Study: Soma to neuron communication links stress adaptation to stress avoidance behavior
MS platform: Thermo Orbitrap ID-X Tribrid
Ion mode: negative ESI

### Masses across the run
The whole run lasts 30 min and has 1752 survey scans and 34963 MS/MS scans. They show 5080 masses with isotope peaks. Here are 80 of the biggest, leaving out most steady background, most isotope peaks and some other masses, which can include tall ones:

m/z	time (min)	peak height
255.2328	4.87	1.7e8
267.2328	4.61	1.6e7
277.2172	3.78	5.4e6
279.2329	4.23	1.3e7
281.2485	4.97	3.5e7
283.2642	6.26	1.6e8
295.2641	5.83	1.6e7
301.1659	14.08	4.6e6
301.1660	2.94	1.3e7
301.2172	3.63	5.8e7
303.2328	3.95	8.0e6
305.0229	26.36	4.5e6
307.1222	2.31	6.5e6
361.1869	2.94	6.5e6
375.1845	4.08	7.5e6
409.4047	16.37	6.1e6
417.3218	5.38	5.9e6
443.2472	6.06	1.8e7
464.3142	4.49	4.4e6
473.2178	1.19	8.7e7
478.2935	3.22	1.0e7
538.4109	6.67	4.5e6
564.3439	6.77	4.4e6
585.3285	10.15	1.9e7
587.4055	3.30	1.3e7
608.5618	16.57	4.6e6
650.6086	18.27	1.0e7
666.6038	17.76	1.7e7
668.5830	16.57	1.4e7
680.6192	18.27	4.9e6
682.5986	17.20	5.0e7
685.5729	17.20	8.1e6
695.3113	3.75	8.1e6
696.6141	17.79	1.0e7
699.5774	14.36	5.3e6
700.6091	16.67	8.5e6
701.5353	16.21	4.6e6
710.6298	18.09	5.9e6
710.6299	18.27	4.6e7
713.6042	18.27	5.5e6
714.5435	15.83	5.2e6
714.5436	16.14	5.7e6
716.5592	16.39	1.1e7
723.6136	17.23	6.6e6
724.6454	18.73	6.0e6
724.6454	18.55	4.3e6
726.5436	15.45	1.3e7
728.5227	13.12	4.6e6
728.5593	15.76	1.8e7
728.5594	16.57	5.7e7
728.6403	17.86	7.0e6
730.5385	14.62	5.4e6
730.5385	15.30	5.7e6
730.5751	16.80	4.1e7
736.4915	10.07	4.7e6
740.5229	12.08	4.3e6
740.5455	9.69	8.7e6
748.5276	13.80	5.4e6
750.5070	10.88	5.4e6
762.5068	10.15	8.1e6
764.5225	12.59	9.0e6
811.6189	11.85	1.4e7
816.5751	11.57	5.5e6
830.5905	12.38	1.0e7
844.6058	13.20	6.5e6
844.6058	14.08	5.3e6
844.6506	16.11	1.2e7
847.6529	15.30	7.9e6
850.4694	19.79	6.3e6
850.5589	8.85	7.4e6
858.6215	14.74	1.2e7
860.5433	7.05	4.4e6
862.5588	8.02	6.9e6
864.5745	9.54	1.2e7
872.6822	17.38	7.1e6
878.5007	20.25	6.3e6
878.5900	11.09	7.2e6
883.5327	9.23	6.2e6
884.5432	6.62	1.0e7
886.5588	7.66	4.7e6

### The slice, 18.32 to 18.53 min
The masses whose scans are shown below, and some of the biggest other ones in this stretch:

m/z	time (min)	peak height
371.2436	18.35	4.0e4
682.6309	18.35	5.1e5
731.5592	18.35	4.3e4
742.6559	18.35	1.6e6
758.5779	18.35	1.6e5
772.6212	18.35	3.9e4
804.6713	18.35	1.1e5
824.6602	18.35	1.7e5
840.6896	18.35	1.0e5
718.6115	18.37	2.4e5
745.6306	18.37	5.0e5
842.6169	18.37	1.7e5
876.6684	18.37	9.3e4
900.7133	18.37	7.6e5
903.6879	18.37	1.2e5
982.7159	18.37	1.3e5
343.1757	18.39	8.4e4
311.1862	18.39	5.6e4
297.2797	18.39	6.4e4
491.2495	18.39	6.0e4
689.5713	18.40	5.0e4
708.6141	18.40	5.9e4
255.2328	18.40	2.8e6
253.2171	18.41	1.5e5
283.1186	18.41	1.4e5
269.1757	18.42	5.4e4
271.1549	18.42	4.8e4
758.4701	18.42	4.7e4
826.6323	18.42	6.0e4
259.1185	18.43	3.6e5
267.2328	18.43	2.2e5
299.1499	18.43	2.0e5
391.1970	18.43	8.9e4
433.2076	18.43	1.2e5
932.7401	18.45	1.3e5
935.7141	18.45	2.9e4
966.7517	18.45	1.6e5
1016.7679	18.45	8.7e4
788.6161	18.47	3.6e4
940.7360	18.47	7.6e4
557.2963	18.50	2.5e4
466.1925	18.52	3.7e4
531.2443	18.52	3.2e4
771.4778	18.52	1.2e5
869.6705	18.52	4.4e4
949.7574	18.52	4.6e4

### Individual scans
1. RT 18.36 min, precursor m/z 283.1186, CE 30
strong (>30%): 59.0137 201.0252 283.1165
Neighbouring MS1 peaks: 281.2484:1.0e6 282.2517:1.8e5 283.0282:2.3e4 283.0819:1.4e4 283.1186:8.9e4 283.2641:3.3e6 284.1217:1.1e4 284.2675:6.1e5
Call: Ion formula probably C14H19O6-. This ion alone may not settle the call. The spectrum may be mixed.

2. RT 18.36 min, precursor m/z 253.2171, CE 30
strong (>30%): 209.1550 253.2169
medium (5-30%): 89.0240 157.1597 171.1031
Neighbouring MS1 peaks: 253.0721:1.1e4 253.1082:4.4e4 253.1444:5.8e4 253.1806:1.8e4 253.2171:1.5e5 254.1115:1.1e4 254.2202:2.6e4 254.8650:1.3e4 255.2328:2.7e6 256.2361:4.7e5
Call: C16H29O2-; most likely C16H30O2 as [M-H]-. No structure assigned. Estimated probability 0.77.
Peak assignments:
- 157.1597 = C10H21O- (loss of C6H8O)
- 209.1550 = C13H21O2- (loss of C3H8)
- 253.2169 = C16H29O2- precursor

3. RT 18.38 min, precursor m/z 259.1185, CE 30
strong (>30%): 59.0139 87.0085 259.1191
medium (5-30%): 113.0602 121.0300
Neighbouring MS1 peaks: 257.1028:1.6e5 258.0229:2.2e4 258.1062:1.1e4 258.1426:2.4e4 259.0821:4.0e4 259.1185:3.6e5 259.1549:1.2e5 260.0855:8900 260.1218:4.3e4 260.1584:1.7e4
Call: C12H19O6-; most likely C12H20O6 as [M-H]-. No structure assigned. Estimated probability 0.72.
Peak assignments:
- 59.0139 = C2H3O2-
- 87.0085 = C3H3O3-
- 113.0602 = C6H9O2-
- 121.0300 = C7H5O2-
- 259.1191 = C12H19O6- precursor

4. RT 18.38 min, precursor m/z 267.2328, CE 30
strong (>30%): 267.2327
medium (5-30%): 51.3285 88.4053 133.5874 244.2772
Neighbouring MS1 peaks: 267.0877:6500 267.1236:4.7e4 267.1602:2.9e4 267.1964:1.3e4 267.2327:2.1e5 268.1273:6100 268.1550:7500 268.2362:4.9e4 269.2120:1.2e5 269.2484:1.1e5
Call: Composition C17H31O2-; not identified further. May be an in-source fragment.

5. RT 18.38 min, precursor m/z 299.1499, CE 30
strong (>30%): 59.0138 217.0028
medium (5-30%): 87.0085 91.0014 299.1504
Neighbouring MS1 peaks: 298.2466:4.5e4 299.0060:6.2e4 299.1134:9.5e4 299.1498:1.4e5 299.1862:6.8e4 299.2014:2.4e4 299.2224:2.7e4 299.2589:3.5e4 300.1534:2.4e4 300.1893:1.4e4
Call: Composition C15H23O6-; not identified further. This ion alone may not settle the call. The spectrum may be mixed.

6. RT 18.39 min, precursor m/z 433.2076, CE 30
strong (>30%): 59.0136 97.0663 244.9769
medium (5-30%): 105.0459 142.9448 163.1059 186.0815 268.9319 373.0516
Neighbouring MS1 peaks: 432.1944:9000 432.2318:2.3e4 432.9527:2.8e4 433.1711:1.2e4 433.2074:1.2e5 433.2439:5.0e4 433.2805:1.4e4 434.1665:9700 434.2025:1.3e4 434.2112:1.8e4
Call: Ion formula probably C20H33O10-. This scan alone may not settle the call. Some main peaks are unassigned, so the spectrum may be mixed.

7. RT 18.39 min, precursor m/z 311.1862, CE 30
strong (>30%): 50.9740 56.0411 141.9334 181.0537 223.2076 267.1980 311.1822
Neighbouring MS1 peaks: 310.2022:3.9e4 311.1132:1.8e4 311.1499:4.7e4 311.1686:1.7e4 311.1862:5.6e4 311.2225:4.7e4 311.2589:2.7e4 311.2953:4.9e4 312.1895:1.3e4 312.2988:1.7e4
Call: [M-H]- of C17H28O5; best candidate, uncertain: COC(C)(C)CCCC(C)CC=C(C(=O)O)C(C)=CC(=O)O. The spectrum may be mixed.

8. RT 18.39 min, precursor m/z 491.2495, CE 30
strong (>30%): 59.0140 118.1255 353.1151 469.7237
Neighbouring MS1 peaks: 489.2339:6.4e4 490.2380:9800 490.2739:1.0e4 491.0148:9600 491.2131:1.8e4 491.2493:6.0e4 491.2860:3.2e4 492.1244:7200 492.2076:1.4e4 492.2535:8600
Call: Ion formula probably C23H39O11-. This ion alone may not settle the call. Some main peaks are unassigned, so the spectrum may be mixed.

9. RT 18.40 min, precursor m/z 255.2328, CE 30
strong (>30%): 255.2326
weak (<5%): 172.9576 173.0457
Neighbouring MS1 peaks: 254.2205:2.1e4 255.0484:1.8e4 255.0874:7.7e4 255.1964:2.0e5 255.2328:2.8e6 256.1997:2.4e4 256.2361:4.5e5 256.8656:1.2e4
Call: Ion formula probably C16H31O2-. This scan alone may not settle the call.

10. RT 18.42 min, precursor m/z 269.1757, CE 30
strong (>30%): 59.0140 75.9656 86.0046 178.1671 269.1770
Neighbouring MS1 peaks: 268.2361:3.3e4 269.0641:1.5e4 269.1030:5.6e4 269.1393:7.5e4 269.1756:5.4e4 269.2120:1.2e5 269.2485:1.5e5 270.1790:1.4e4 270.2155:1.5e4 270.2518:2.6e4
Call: Ion formula probably C15H25O4-. The spectrum may be mixed.

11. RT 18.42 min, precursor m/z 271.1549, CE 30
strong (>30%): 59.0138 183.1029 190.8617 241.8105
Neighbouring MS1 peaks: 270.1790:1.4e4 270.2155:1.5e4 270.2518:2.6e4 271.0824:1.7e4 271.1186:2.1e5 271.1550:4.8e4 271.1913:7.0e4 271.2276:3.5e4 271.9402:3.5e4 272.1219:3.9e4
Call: Ion formula probably C14H23O5-. Estimated probability 0.87. The spectrum may be mixed.
Peak assignments:
- 59.0138 = C2H3O2-
- 183.1029 = C10H15O3- (loss of C4H8O2)

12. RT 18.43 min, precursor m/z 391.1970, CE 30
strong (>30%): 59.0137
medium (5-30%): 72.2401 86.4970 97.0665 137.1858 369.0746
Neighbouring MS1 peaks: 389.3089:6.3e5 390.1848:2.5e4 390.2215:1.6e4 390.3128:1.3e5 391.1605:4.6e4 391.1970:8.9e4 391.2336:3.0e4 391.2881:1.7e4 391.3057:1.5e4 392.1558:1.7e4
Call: Ion formula probably C18H31O9-. Estimated probability 0.88. The spectrum may be mixed.
Peak assignments:
- 59.0137 = C2H3O2-
- 97.0665 = C6H9O-

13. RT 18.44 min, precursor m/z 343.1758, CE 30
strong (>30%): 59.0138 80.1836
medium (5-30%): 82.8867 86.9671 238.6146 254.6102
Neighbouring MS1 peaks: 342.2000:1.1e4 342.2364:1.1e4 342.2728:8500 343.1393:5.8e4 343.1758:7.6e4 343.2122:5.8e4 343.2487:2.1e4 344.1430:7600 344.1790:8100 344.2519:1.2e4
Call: Ion formula probably C17H27O7-. Some main peaks are unassigned, so the spectrum may be mixed. The spectrum may be mixed.

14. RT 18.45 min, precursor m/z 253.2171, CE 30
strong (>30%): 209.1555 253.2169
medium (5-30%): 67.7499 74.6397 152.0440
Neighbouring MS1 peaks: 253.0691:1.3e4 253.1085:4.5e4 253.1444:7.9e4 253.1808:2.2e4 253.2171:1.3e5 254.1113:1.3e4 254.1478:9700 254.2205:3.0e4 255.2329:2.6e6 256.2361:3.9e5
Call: C16H29O2-; most likely C16H30O2 as [M-H]-. No structure assigned. This scan alone may not settle the call. Estimated probability 0.70. The spectrum may be mixed.
Peak assignments:
- 209.1555 = C13H21O2- (loss of C3H8)
- 253.2169 = C16H29O2- precursor

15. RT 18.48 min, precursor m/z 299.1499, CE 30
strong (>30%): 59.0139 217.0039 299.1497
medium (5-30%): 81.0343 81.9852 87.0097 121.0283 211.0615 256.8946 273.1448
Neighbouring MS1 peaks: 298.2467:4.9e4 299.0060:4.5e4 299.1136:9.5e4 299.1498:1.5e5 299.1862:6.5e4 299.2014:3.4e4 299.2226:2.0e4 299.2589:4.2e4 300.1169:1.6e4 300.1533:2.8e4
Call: Composition C15H23O6-; not identified further. This ion alone may not settle the call. The spectrum may be mixed.

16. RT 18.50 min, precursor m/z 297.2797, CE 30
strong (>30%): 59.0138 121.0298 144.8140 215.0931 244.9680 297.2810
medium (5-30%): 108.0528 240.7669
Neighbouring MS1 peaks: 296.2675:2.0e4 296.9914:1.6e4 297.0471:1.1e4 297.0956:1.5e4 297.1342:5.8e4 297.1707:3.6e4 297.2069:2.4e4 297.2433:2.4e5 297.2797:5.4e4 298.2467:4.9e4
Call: Ion formula probably C19H37O2-. This scan alone may not settle the call. The spectrum may be mixed.

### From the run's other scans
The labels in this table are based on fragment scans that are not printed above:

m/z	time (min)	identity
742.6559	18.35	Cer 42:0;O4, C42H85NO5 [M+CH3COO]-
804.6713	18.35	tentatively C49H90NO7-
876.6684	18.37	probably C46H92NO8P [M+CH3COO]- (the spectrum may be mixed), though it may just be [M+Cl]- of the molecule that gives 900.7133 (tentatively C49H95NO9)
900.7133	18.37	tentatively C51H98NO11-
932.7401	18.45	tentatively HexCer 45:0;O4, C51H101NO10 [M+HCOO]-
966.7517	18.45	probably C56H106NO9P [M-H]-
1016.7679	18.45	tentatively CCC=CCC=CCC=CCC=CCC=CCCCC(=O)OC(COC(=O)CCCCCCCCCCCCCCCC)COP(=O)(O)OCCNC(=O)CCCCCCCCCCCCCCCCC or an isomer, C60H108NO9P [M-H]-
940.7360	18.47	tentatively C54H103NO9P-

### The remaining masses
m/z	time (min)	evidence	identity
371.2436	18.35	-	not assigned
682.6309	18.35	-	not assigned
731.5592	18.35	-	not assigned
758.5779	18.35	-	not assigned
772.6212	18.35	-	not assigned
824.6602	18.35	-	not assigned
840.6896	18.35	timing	probably [M-H]- of the molecule that gives 900.7133 (tentatively C49H95NO9)
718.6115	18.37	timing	probably [M+Cl]- of the molecule that gives 742.6559 (Cer 42:0;O4)
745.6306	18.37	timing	probably [M+NO3]- of the molecule that gives 742.6559 (Cer 42:0;O4)
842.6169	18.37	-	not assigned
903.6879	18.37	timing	probably [M+NO3]- of the molecule that gives 900.7133 (tentatively C49H95NO9)
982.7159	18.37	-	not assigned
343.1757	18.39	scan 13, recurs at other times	tentatively C17H27O7- (the spectrum may be mixed) (perhaps background, or a peak's tail)
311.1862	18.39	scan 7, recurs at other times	tentatively COC(C)(C)CCCC(C)CC=C(C(=O)O)C(C)=CC(=O)O, C17H28O5 [M-H]- (the spectrum may be mixed) (perhaps background, or a peak's tail)
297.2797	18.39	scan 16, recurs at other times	tentatively C19H37O2- (the spectrum may be mixed) (perhaps background, or a peak's tail)
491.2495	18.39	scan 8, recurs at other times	tentatively C23H39O11- (the spectrum may be mixed) (perhaps background, or a peak's tail)
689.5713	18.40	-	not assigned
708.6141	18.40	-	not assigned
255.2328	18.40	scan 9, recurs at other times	tentatively C16H31O2- (perhaps background, or a peak's tail)
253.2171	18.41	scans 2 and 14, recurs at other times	probably C16H30O2 [M-H]- (perhaps background, or a peak's tail)
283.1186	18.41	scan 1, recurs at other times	tentatively C14H19O6- (the spectrum may be mixed) (perhaps background, or a peak's tail)
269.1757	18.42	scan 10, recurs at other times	tentatively C15H25O4- (the spectrum may be mixed) (perhaps background, or a peak's tail)
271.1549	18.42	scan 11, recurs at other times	tentatively C14H23O5- (the spectrum may be mixed) (perhaps background, or a peak's tail)
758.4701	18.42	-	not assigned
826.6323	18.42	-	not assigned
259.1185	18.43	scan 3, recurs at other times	probably C12H20O6 [M-H]- (perhaps background, or a peak's tail)
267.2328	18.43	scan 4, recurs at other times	probably C17H31O2- (perhaps background, or a peak's tail)
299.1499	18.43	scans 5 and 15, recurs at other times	probably C15H23O6- (the spectrum may be mixed) (perhaps background, or a peak's tail)
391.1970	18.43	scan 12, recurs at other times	tentatively C18H31O9- (the spectrum may be mixed) (perhaps background, or a peak's tail)
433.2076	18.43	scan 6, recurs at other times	tentatively C20H33O10- (the spectrum may be mixed) (perhaps background, or a peak's tail)
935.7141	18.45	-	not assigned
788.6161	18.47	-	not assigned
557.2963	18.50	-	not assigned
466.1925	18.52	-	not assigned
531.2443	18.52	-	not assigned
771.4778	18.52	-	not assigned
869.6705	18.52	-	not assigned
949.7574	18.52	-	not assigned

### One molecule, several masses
- At 18.35 min, 3 masses probably come from one molecule, Cer 42:0;O4 (C42H85NO5): 742.6559 [M+CH3COO]-, 718.6115 [M+Cl]- and 745.6306 [M+NO3]-.
- At 18.37 min, 3 masses probably come from one molecule, C49H95NO9: 900.7133 [M+CH3COO]-, 840.6896 [M-H]- and 903.6879 [M+NO3]-.